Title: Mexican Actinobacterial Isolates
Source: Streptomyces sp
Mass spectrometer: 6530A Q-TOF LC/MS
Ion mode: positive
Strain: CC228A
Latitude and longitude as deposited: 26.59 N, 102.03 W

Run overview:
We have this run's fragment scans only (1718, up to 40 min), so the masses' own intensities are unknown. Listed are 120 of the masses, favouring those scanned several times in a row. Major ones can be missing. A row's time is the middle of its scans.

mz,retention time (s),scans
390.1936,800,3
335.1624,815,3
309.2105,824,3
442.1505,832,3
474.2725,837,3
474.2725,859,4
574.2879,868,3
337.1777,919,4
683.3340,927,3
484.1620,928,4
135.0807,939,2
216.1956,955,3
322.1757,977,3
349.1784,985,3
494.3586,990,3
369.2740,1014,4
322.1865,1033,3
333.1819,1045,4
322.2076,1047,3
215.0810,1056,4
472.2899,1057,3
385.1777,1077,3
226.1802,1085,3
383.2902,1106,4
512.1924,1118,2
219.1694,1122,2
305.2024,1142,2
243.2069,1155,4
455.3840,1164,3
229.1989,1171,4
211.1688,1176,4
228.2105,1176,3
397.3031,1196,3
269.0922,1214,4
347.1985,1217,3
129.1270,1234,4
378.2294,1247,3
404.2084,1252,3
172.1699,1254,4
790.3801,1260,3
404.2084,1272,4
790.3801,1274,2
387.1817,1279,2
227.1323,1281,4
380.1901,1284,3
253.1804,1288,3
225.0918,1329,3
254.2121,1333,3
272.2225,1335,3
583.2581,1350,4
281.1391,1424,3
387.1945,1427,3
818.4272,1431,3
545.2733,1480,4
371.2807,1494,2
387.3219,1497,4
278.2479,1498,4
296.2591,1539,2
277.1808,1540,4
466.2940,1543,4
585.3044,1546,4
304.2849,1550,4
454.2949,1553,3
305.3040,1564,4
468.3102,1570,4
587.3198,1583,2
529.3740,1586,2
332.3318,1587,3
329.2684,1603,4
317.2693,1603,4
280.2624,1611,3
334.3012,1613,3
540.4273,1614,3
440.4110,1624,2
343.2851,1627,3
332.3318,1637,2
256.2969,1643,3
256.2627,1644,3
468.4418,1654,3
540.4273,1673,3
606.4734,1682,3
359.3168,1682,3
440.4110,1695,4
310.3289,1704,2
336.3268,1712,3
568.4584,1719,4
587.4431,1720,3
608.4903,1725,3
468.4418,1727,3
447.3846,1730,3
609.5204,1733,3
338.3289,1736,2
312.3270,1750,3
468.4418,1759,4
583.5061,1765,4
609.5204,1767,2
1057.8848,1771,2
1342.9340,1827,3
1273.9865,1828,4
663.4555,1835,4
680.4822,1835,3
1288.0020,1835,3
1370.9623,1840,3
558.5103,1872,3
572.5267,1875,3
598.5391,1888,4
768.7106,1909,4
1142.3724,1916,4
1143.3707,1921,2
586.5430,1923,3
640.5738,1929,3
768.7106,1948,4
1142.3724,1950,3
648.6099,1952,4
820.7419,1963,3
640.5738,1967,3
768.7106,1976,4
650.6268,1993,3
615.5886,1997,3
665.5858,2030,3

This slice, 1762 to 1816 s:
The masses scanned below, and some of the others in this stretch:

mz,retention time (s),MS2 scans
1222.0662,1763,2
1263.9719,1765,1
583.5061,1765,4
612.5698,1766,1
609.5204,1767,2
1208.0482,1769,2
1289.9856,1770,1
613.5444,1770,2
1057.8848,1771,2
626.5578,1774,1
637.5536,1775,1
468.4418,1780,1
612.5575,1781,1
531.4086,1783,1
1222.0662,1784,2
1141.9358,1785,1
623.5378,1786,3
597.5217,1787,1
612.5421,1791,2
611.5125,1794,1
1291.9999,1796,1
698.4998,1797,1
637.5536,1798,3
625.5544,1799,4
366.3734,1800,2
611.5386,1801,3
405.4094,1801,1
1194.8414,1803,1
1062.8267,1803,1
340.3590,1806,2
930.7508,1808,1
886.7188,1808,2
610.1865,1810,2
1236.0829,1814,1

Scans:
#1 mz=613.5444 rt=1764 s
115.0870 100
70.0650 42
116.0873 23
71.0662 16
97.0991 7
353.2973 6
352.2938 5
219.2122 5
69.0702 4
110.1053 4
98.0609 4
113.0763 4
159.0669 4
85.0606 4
Tentative composition C36H71N2O5+. The selected precursor is its M+2 isotope peak. (p = 0.63)

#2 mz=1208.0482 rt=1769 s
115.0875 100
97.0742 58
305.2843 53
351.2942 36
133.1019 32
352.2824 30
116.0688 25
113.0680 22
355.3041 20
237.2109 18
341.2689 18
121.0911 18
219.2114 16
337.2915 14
Low-mass fragments fit 115.0875 C5H11N2O+.

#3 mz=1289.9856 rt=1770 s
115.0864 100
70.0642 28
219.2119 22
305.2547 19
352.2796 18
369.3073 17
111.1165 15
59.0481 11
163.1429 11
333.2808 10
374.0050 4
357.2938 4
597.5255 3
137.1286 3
Low-mass fragments fit 163.1429 C7H19N2O2+, 115.0864 C5H11N2O+, 111.1165 C8H15+, 70.0642 C4H8N+, 59.0481 C3H7O+.

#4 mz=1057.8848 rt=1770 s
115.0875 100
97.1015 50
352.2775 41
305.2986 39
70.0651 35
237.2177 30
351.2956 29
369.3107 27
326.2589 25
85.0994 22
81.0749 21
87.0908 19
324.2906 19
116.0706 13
Low-mass fragments fit 116.0706 C5H10NO2+, 115.0875 C5H11N2O+, 97.1015 C7H13+, 87.0908 C4H11N2+, 85.0994 C6H13+, 70.0651 C4H8N+.

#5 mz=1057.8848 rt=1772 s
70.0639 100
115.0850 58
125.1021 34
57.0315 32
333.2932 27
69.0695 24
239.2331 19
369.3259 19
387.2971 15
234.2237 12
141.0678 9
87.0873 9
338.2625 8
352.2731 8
Low-mass fragments fit 115.0850 C5H11N2O+, 70.0639 C4H8N+, 69.0695 C5H9+.

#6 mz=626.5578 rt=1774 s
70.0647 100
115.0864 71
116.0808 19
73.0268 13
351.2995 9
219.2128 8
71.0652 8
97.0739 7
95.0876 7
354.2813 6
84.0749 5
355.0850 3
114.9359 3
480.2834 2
Tentative composition C37H73N2O5+. The selected precursor is its M+1 isotope peak. (p = 0.50)

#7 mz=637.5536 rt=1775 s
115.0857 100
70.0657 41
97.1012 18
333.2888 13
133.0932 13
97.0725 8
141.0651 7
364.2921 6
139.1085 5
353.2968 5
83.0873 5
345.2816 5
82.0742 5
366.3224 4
Likely formula C38H72N2O5 ([M+H]+, ion C38H73N2O5+). (p = 0.90). Likely class: Carboxylic acids and derivatives.
Annotated peaks: 70.0657 = C4H8N+; 83.0873 = C6H11+; 97.1012 = C7H13+; 115.0857 = C5H11N2O+; 141.0651 = C6H9N2O2+; 333.2888 = C21H37N2O+; 345.2816 = C23H37O2+
Chance of each structure for C38H72N2O5 [M+H]+: CCCCCCCCC=CCCCCCCCC(=O)OC(CCCCCCC)CCCCCCC(=O)NC(CCCN)C(=O)O: 12%; CCCCCCC=CCCCCCCCC(=O)OC(CCCCCCCC)CCCCCCCC(=O)NC(CCCN)C(=O)O: 4%; CCCCCCCCC=CCCCCCCCC(=O)OC(CCCCCCCCCCCC)CC(=O)NC(CCCN)C(=O)O (in silico): 4%; CCCCCCCCC=CCCCCCCCCCC(=O)OC(CCCCCC)CCCCCC(=O)NC(CCCN)C(=O)O: 3%; not listed: 77%

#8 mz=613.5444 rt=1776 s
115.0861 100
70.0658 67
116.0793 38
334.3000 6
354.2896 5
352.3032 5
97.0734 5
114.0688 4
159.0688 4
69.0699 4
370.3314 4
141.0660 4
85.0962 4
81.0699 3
Tentative composition C36H71N2O5+. The selected precursor is its M+2 isotope peak. (p = 0.69)

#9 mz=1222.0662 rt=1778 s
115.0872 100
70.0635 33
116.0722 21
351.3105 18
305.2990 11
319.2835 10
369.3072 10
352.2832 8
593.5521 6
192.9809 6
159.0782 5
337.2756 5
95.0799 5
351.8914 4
Likely formula C36H70N2O5 ([2M+H]+, ion C72H141N4O10+). (p = 0.93). Likely class: Carboxylic acids and derivatives. Another ion of the same compound would help confirm this.
Annotated peaks: 70.0635 = C4H8N+; 115.0872 = C5H11N2O+; 116.0722 = C5H10NO2+; 159.0782 = C6H11N2O3+; 305.2990 = C20H37N2+; 337.2756 = C21H37O3+; 351.3105 = C20H39N4O+; 369.3072 = C21H41N2O3+

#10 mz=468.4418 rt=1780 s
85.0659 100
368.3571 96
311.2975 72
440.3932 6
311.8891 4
Ion formula C29H58NO3+; adduct and structure open. (p = 0.93).
Annotated peaks: 85.0659 = C5H9O+; 311.2975 = C20H39O2+

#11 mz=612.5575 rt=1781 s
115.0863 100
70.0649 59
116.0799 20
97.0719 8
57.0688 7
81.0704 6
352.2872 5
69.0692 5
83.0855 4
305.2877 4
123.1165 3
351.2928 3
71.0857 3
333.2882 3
Low-mass fragments fit 115.0863 C5H11N2O+, 70.0649 C4H8N+, 57.0688 C4H9+.

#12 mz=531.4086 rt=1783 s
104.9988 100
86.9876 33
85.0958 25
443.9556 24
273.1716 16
[M+H]+ of C30H58O5S; a weak lead is Didodecyl 3,3'-sulphinylbispropionate, CCCCCCCCCCCCOC(=O)CC[S+]([O-])CCC(=O)OCCCCCCCCCCCC or something close to it. (p = 0.56).
Annotated peaks: 273.1716 = C14H25O5+

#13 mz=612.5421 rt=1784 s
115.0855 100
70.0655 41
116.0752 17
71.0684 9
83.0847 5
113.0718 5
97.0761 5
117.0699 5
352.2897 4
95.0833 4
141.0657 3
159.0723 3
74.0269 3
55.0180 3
Likely formula C36H70N2O5 ([M+H]+, ion C36H71N2O5+). The selected precursor is its M+1 isotope peak. (p = 0.74)

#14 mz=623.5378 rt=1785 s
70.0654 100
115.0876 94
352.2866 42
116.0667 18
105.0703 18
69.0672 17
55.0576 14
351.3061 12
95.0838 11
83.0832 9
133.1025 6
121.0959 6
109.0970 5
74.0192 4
Likely formula C37H70N2O5 ([M+H]+, ion C37H71N2O5+). (p = 0.94).
Annotated peaks: 70.0654 = C4H8N+; 95.0838 = C7H11+; 105.0703 = C8H9+; 115.0876 = C5H11N2O+; 121.0959 = C4H13N2O2+; 133.1025 = C10H13+; 352.2866 = C21H38NO3+
Chance of each structure for C37H70N2O5 [M+H]+: CCCCCCC=CCCCCCCCCCC(=O)OC(CCCCCC)CCCCCCC(=O)NC(CCCN)C(=O)O (in silico): 9%; CCCCCCCCC=CCCCCCCCC(=O)OC(CCCCCCCCCCC)CC(=O)NC(CCCN)C(=O)O (in silico): 4%; not listed: 87%

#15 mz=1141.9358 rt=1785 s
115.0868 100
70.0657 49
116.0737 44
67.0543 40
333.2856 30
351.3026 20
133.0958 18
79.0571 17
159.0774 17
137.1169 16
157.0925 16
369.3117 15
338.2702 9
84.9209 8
Low-mass fragments fit 133.0958 C5H13N2O2+, 115.0868 C5H11N2O+, 70.0657 C4H8N+.

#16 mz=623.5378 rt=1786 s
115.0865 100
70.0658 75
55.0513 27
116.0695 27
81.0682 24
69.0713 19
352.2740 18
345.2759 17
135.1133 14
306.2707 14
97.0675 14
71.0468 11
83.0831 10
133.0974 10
Likely formula C37H70N2O5 ([M+H]+, ion C37H71N2O5+). (p = 0.75). Likely class: Carboxylic acids and derivatives.
Annotated peaks: 69.0713 = C5H9+; 70.0658 = C4H8N+; 81.0682 = C6H9+; 115.0865 = C5H11N2O+; 116.0695 = C5H10NO2+; 133.0974 = C5H13N2O2+; 135.1133 = C5H15N2O2+; 345.2759 = C18H37N2O4+
Chance of each structure for C37H70N2O5 [M+H]+: CCCCCCCCC=CCCCC(CCCCCCCC(=O)NC(CCCN)C(=O)O)OC(=O)CCCCCCCCC: 15%; CCCCCCCCC=CCCCCCCCCCCCC(=O)OC(CCC)CCCCCC(=O)NC(CCCN)C(=O)O: 12%; CCCCCC=CCCCCCCCC(=O)OC(CCCCCCCC)CCCCCCCC(=O)NC(CCCN)C(=O)O: 7%; CCCCC=CCCCCCCCC(=O)OC(CCCCCCCCC)CCCCCCCC(=O)NC(CCCN)C(=O)O: 6%; CCCCCCC=CCCCCCCCC(=O)OC(CCCCCCCC)CCCCCCC(=O)NC(CCCN)C(=O)O: 4%; not listed: 56%

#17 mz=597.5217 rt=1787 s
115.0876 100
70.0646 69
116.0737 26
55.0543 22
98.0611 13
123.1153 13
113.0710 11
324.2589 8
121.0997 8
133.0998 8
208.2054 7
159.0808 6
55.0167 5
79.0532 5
Likely formula C35H68N2O5 ([M+H]+, ion C35H69N2O5+). (p = 0.95).
Annotated peaks: 55.0167 = C3H3O+; 55.0543 = C4H7+; 70.0646 = C4H8N+; 79.0532 = C6H7+; 98.0611 = C5H8NO+; 113.0710 = C5H9N2O+; 115.0876 = C5H11N2O+; 121.0997 = C9H13+; 123.1153 = C9H15+; 133.0998 = C10H13+; 159.0808 = C11H11O+; 208.2054 = C14H26N+
Chance of each structure for C35H68N2O5 [M+H]+: CCCCCCCCCCCCCCCC(=O)OC(CCCCCCCCCCC)CC(=O)NC(CCCN)C(=O)O (in silico): 17%; CCCCCCCCCCCCCCCC(=O)OC(CCCCCC)CCCCCCC(=O)NC(CCCN)C(=O)O: 13%; not listed: 70%

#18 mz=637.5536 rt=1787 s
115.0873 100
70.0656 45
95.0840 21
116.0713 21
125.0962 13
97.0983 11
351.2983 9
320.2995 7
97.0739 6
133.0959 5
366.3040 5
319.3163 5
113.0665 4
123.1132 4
Likely formula C38H72N2O5 ([M+H]+, ion C38H73N2O5+). (p = 0.93). Likely class: Carboxylic acids and derivatives.
Annotated peaks: 70.0656 = C4H8N+; 95.0840 = C7H11+; 115.0873 = C5H11N2O+; 116.0713 = C5H10NO2+; 125.0962 = C8H13O+; 133.0959 = C5H13N2O2+; 351.2983 = C21H39N2O2+; 366.3040 = C22H40NO3+
Chance of each structure for C38H72N2O5 [M+H]+: CCCCCCCCC=CC(CCCCCCC(=O)NC(CCCN)C(=O)O)OC(=O)CCCCCCCCCCCCCC: 17%; CCCCCCC=CCCCCCCCC(=O)OC(CCCCCCCC)CCCCCCCC(=O)NC(CCCN)C(=O)O: 6%; not listed: 77%

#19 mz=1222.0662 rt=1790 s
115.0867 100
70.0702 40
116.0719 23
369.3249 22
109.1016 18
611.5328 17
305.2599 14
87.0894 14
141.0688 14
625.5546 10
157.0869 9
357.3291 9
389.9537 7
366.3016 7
Likely formula C36H70N2O5 ([2M+H]+, ion C72H141N4O10+). (p = 0.93). Likely class: Carboxylic acids and derivatives. Another ion of the same compound would help confirm this.
Annotated peaks: 109.1016 = C8H13+; 115.0867 = C5H11N2O+; 116.0719 = C5H10NO2+; 141.0688 = C11H9+; 157.0869 = C8H13O3+; 305.2599 = C19H33N2O+; 357.3291 = C24H41N2+; 366.3016 = C22H40NO3+

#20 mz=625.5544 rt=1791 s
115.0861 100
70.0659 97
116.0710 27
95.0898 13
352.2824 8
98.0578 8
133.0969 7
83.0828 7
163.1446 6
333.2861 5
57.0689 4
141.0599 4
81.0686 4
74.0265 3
Likely formula C37H72N2O5 ([M+H]+, ion C37H73N2O5+). (p = 0.96).
Annotated peaks: 57.0689 = C4H9+; 70.0659 = C4H8N+; 115.0861 = C5H11N2O+; 116.0710 = C5H10NO2+; 133.0969 = C5H13N2O2+; 163.1446 = C7H19N2O2+; 352.2824 = C21H38NO3+
Chance of each structure for C37H72N2O5 [M+H]+: Ornithine-containing lipid, CC(C)CCCCCCCCCCCC(=O)OC(CCCCCCCCCCCC(C)C)CC(=O)NC(CCCN)C(=O)O: 13%; 5-amino-2-(9-decanoyloxydocosanoylamino)pentanoic acid, CCCCCCCCCCCCCC(CCCCCCCC(=O)NC(CCCN)C(=O)O)OC(=O)CCCCCCCCC: 3%; CCCCCCCCCCCCCCCC(=O)OC(CCCCCCCC)CCCCCCC(=O)NC(CCCN)C(=O)O: 3%; not listed: 81%

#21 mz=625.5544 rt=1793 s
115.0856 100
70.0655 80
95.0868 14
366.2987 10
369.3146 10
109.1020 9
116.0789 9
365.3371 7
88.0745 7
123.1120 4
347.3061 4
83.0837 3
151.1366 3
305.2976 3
Likely formula C37H72N2O5 ([M+H]+, ion C37H73N2O5+). (p = 0.94). Likely class: Carboxylic acids and derivatives.
Annotated peaks: 70.0655 = C4H8N+; 88.0745 = C4H10NO+; 95.0868 = C7H11+; 109.1020 = C8H13+; 115.0856 = C5H11N2O+; 366.2987 = C22H40NO3+; 369.3146 = C21H41N2O3+
Chance of each structure for C37H72N2O5 [M+H]+: Ornithine-containing lipid, CC(C)CCCCCCCCCCCC(=O)OC(CCCCCCCCCCCC(C)C)CC(=O)NC(CCCN)C(=O)O: 13%; 5-amino-2-(9-decanoyloxydocosanoylamino)pentanoic acid, CCCCCCCCCCCCCC(CCCCCCCC(=O)NC(CCCN)C(=O)O)OC(=O)CCCCCCCCC: 3%; CCCCCCCCCCCCCCCC(=O)OC(CCCCCCCC)CCCCCCC(=O)NC(CCCN)C(=O)O: 3%; not listed: 81%

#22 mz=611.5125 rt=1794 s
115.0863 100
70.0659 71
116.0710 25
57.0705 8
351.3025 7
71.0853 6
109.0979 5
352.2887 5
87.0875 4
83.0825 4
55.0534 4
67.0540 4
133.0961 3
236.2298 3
Low-mass fragments fit 116.0710 C5H10NO2+, 115.0863 C5H11N2O+, 71.0853 C5H11+, 70.0659 C4H8N+, 57.0705 C4H9+. Tentative formulas, best first: C39H67N2O3+, score 0.08.

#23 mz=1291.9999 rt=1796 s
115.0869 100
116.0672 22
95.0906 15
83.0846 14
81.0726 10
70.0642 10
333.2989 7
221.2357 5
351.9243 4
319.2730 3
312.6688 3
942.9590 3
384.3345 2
Low-mass fragments fit 115.0869 C5H11N2O+, 83.0846 C6H11+, 70.0642 C4H8N+.

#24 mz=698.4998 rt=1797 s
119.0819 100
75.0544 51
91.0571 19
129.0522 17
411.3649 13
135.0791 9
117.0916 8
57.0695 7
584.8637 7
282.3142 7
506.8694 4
Low-mass fragments fit 75.0544 C2H7N2O+, 57.0695 C4H9+.

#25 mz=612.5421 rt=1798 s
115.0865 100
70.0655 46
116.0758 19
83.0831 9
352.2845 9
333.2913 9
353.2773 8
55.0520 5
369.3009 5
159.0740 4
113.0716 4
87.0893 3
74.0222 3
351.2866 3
Likely formula C36H70N2O5 ([M+H]+, ion C36H71N2O5+). The selected precursor is its M+1 isotope peak. (p = 0.90)

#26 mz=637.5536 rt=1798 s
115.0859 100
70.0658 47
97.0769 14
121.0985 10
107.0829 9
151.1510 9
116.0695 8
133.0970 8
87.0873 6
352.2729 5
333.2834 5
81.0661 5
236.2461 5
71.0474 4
Tentative composition C38H73N2O5+. (p = 0.72).
Annotated peaks: 70.0658 = C4H8N+; 71.0474 = C4H7O+; 97.0769 = C5H9N2+; 107.0829 = C3H11N2O2+; 115.0859 = C5H11N2O+; 116.0695 = C5H10NO2+; 121.0985 = C4H13N2O2+; 133.0970 = C5H13N2O2+
Chance of each structure for C38H72N2O5 [M+H]+: CCCCCC=CCCCCCCCC(=O)OC(CCCCCCCCC)CCCCCCCC(=O)NC(CCCN)C(=O)O: 5%; CCCCCCCCC=CCCCC(CCCCCCCC(=O)NC(CCCN)C(=O)O)OC(=O)CCCCCCCCCC: 4%; CCCCCCCCC=CCCCCCCCCCC(=O)OC(CCCCCC)CCCCCC(=O)NC(CCCN)C(=O)O: 3%; not listed: 88%

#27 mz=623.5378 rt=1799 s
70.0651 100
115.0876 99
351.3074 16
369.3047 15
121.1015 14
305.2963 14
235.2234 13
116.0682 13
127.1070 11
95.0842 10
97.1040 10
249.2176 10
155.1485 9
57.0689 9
Tentative composition C37H71N2O5+. (p = 0.60). Likely class: Carboxylic acids and derivatives.
Annotated peaks: 57.0689 = C4H9+; 70.0651 = C4H8N+; 95.0842 = C7H11+; 115.0876 = C5H11N2O+; 121.1015 = C9H13+; 249.2176 = C12H29N2O3+; 305.2963 = C20H37N2+; 369.3047 = C22H41O4+
Chance of each structure for C37H70N2O5 [M+H]+: CCCCCCCCC=CCCCC(CCCCCCCC(=O)NC(CCCN)C(=O)O)OC(=O)CCCCCCCCC: 7%; CCCCCC=CCCCCCCCC(=O)OC(CCCCCCCC)CCCCCCCC(=O)NC(CCCN)C(=O)O: 6%; CCCCCCC=CCCCCCCCC(=O)OC(CCCCCCCC)CCCCCCC(=O)NC(CCCN)C(=O)O: 5%; CCCCCCCC=CCCCCCCCC(=O)OC(CCCCCCC)CCCCCCC(=O)NC(CCCN)C(=O)O: 3%; CCCC=CCCCCCCCC(=O)OC(CCCCCCCCCC)CCCCCCCC(=O)NC(CCCN)C(=O)O: 3%; not listed: 76%

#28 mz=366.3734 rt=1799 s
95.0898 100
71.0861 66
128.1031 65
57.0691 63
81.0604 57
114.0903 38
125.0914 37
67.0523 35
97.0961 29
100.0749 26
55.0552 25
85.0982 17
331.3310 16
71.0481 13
Tentative composition C24H48NO+. This scan alone may not settle the call. Much of the strong signal is not assigned to this ion.

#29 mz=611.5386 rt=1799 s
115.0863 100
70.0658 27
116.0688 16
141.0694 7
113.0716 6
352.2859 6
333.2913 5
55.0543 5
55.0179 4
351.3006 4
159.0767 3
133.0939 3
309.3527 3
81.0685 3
Likely formula C36H70N2O5 ([M+H]+, ion C36H71N2O5+). (p = 0.96). Likely class: Carboxylic acids and derivatives.
Annotated peaks: 55.0179 = C3H3O+; 55.0543 = C4H7+; 70.0658 = C4H8N+; 113.0716 = C5H9N2O+; 115.0863 = C5H11N2O+; 141.0694 = C11H9+; 333.2913 = C21H37N2O+; 352.2859 = C21H38NO3+
Chance of each structure for C36H70N2O5 [M+H]+: CCCCCCCCCCCCCCCC(=O)OC(CCCCCCC)CCCCCCC(=O)NC(CCCN)C(=O)O: 9%; CCCCCCCCCCCCCCCC(=O)OC(CCCCCCCCCCCC)CC(=O)NC(CCCN)C(=O)O (in silico): 6%; not listed: 85%

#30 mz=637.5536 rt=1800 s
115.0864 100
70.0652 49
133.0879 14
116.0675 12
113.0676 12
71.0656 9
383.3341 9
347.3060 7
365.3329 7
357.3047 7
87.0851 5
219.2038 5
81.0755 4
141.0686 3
Tentative composition C38H73N2O5+. (p = 0.54).
Annotated peaks: 70.0652 = C4H8N+; 115.0864 = C5H11N2O+; 347.3060 = C22H39N2O+
Chance of each structure for C38H72N2O5 [M+H]+: CCCCCC=CCCCCCCCC(=O)OC(CCCCCCCCC)CCCCCCCC(=O)NC(CCCN)C(=O)O: 7%; CCCCCCCCC=CCCCC(CCCCCCCC(=O)NC(CCCN)C(=O)O)OC(=O)CCCCCCCCCC: 5%; CCCCCCCCC=CCCCCCCCCCC(=O)OC(CCCCCC)CCCCCC(=O)NC(CCCN)C(=O)O: 4%; CCCCCCC=CCCCCCCCC(=O)OC(CCCCCCCC)CCCCCCCC(=O)NC(CCCN)C(=O)O: 4%; CCCCCCCCCC=CCCCCCCCCCC(=O)OC(CCCCC)CCCCCC(=O)NC(CCCN)C(=O)O: 3%; not listed: 77%

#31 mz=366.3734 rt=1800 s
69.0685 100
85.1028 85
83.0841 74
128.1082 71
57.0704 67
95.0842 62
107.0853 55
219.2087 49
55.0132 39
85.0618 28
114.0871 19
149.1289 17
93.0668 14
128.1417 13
Tentative composition C24H48NO+. (p = 0.76).
Annotated peaks: 57.0704 = C4H9+; 69.0685 = C5H9+; 83.0841 = C6H11+; 85.1028 = C6H13+; 95.0842 = C7H11+; 107.0853 = C8H11+; 128.1082 = C7H14NO+; 128.1417 = C8H18N+

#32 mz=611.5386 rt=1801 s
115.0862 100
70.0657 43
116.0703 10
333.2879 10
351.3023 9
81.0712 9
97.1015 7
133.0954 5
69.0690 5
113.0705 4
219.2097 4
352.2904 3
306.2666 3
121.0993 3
Likely formula C36H70N2O5 ([M+H]+, ion C36H71N2O5+). (p = 0.95). Likely class: Carboxylic acids and derivatives.
Annotated peaks: 69.0690 = C5H9+; 70.0657 = C4H8N+; 81.0712 = C6H9+; 97.1015 = C7H13+; 113.0705 = C5H9N2O+; 115.0862 = C5H11N2O+; 116.0703 = C5H10NO2+; 133.0954 = C5H13N2O2+; 351.3023 = C21H39N2O2+
Chance of each structure for C36H70N2O5 [M+H]+: CCCCCCCCCCCCCCCC(=O)OC(CCCCCCC)CCCCCCC(=O)NC(CCCN)C(=O)O: 9%; CCCCCCCCCCCCCCCC(=O)OC(CCCCCCCCCCCC)CC(=O)NC(CCCN)C(=O)O (in silico): 6%; not listed: 85%

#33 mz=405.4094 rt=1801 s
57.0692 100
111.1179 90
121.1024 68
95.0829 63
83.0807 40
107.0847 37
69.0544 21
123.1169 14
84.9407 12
Tentative formulas, best first: C28H53O+, score 0.76. Under C28H53O+: assigned product ions: 123.1169 C9H15+, 121.1024 C9H13+, 111.1179 C8H15+, 107.0847 C8H11+, 57.0692 C4H9+.

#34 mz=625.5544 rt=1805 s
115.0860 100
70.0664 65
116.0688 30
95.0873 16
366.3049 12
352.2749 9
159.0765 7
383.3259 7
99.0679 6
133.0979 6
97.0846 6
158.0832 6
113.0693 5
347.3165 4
Likely formula C37H72N2O5 ([M+H]+, ion C37H73N2O5+). (p = 0.95).
Annotated peaks: 70.0664 = C4H8N+; 95.0873 = C7H11+; 113.0693 = C5H9N2O+; 115.0860 = C5H11N2O+; 116.0688 = C5H10NO2+; 133.0979 = C5H13N2O2+; 159.0765 = C6H11N2O3+; 347.3165 = C20H43O4+; 366.3049 = C22H40NO3+; 383.3259 = C22H43N2O3+
Chance of each structure for C37H72N2O5 [M+H]+: Ornithine-containing lipid, CC(C)CCCCCCCCCCCC(=O)OC(CCCCCCCCCCCC(C)C)CC(=O)NC(CCCN)C(=O)O: 13%; not listed: 87%

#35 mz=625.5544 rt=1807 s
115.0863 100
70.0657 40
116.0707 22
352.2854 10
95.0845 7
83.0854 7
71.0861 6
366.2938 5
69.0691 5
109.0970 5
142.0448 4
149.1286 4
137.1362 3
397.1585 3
Likely formula C37H72N2O5 ([M+H]+, ion C37H73N2O5+). (p = 0.96). Likely class: Carboxylic acids and derivatives.
Annotated peaks: 69.0691 = C5H9+; 70.0657 = C4H8N+; 71.0861 = C5H11+; 83.0854 = C6H11+; 95.0845 = C7H11+; 115.0863 = C5H11N2O+; 116.0707 = C5H10NO2+; 352.2854 = C21H38NO3+
Chance of each structure for C37H72N2O5 [M+H]+: Ornithine-containing lipid, CC(C)CCCCCCCCCCCC(=O)OC(CCCCCCCCCCCC(C)C)CC(=O)NC(CCCN)C(=O)O: 13%; not listed: 87%

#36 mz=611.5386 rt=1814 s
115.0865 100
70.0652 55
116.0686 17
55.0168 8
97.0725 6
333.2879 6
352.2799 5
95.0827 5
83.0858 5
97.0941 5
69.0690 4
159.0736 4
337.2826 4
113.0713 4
Likely formula C36H70N2O5 ([M+H]+, ion C36H71N2O5+). (p = 0.95). Likely class: Carboxylic acids and derivatives.
Annotated peaks: 55.0168 = C3H3O+; 69.0690 = C5H9+; 70.0652 = C4H8N+; 83.0858 = C6H11+; 115.0865 = C5H11N2O+
Chance of each structure for C36H70N2O5 [M+H]+: CCCCCCCCCCCCCCCC(=O)OC(CCCCCCC)CCCCCCC(=O)NC(CCCN)C(=O)O: 9%; CCCCCCCCCCCCCCCC(=O)OC(CCCCCCCCCCCC)CC(=O)NC(CCCN)C(=O)O (in silico): 6%; not listed: 85%

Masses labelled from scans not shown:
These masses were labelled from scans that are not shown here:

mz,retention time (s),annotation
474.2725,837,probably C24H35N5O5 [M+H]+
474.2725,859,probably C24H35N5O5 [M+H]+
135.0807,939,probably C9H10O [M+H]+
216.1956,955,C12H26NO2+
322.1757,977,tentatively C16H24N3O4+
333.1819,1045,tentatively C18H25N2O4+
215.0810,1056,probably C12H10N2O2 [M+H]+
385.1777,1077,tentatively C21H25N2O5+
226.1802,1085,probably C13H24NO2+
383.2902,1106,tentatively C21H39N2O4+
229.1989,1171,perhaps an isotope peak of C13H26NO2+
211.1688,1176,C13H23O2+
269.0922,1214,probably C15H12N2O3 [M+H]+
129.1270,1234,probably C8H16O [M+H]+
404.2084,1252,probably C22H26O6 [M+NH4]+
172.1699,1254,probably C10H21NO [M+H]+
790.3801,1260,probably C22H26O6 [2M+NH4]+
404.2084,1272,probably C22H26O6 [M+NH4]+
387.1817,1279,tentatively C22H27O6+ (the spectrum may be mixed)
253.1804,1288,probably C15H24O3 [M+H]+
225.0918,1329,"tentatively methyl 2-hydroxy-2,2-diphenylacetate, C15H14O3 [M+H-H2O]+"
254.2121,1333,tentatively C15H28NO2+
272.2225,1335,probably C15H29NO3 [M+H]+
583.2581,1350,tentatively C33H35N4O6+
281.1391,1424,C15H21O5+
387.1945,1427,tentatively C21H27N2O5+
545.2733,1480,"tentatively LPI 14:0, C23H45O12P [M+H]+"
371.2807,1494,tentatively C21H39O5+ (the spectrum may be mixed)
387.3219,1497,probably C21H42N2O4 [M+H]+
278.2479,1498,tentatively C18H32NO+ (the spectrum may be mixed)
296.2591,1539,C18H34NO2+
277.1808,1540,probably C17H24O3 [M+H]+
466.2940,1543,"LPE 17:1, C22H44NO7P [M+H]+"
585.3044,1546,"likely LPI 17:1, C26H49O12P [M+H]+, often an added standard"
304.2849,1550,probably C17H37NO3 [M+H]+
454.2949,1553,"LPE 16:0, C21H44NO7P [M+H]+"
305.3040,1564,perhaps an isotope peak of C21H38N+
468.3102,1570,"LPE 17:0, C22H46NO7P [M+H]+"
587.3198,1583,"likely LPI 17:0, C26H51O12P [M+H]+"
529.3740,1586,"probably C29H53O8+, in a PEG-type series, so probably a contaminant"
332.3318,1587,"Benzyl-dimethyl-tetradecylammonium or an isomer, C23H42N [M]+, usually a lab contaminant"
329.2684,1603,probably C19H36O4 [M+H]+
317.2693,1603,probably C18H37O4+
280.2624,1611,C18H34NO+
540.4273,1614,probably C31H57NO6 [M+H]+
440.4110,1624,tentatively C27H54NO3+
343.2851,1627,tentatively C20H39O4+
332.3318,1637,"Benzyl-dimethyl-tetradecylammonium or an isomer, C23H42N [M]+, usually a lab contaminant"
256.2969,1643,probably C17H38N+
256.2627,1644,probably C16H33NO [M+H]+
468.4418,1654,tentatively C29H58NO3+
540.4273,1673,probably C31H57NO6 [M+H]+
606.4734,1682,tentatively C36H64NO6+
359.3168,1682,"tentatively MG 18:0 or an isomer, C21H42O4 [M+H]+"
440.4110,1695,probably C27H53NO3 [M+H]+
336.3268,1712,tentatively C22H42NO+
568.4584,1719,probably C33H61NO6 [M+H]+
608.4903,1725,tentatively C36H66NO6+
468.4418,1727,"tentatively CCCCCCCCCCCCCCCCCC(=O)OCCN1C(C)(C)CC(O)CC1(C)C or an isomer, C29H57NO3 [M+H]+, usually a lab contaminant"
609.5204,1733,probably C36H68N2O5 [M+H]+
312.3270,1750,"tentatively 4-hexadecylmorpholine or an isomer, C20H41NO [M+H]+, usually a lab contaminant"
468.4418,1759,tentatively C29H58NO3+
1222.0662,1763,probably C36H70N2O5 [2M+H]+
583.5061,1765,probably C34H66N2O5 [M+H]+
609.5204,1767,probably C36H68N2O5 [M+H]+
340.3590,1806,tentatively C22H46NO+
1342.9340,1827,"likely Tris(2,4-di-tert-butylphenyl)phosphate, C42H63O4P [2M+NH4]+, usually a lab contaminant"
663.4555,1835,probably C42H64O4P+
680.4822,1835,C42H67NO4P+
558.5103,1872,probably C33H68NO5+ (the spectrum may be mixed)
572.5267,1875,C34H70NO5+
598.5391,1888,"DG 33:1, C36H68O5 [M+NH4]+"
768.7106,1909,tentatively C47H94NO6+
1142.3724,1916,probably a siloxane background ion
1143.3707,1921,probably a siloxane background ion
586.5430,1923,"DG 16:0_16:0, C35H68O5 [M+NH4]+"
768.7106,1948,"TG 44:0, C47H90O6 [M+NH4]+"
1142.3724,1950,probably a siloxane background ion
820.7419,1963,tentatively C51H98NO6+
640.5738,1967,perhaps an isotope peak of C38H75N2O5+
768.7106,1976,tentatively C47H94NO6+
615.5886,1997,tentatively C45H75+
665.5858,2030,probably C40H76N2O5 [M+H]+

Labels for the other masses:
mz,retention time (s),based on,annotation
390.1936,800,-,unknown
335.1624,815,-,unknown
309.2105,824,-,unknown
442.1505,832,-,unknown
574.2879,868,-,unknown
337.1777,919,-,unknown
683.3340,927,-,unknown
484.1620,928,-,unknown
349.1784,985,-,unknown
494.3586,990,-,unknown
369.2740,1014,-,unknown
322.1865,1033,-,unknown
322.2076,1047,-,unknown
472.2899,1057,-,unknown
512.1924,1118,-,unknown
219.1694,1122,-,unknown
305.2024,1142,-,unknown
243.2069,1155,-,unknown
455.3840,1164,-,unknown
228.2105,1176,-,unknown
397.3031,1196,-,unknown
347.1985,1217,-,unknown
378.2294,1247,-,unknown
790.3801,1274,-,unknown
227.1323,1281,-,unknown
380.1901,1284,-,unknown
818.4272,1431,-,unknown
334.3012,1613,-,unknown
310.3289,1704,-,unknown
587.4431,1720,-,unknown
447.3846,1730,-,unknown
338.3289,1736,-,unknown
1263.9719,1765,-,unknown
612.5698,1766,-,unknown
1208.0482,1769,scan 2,unknown
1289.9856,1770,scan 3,unknown
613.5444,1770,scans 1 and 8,perhaps an isotope peak of C36H71N2O5+
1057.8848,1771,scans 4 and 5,unknown
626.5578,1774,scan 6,perhaps an isotope peak of C37H73N2O5+
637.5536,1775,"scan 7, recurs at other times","probably C38H72N2O5 [M+H]+ (perhaps background, or a peak's tail)"
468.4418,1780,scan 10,C29H58NO3+
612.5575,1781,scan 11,unknown
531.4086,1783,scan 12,"tentatively Didodecyl 3,3'-sulphinylbispropionate or an isomer, C30H58O5S [M+H]+, usually a lab contaminant"
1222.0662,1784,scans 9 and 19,probably C36H70N2O5 [2M+H]+
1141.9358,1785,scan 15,unknown
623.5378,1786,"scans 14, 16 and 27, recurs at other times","probably C37H70N2O5 [M+H]+ (perhaps background, or a peak's tail)"
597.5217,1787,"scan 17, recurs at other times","probably C35H68N2O5 [M+H]+ (perhaps background, or a peak's tail)"
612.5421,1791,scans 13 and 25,perhaps an isotope peak of C36H71N2O5+
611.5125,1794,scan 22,unknown
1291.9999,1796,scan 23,unknown
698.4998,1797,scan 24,unknown
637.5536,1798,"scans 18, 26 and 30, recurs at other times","probably C38H72N2O5 [M+H]+ (perhaps background, or a peak's tail)"
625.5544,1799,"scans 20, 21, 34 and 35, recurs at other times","probably C37H72N2O5 [M+H]+ (perhaps background, or a peak's tail)"
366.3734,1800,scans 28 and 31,tentatively C24H48NO+ (the spectrum may be mixed)
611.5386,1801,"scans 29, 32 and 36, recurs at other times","probably C36H70N2O5 [M+H]+ (perhaps background, or a peak's tail)"
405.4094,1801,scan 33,unknown
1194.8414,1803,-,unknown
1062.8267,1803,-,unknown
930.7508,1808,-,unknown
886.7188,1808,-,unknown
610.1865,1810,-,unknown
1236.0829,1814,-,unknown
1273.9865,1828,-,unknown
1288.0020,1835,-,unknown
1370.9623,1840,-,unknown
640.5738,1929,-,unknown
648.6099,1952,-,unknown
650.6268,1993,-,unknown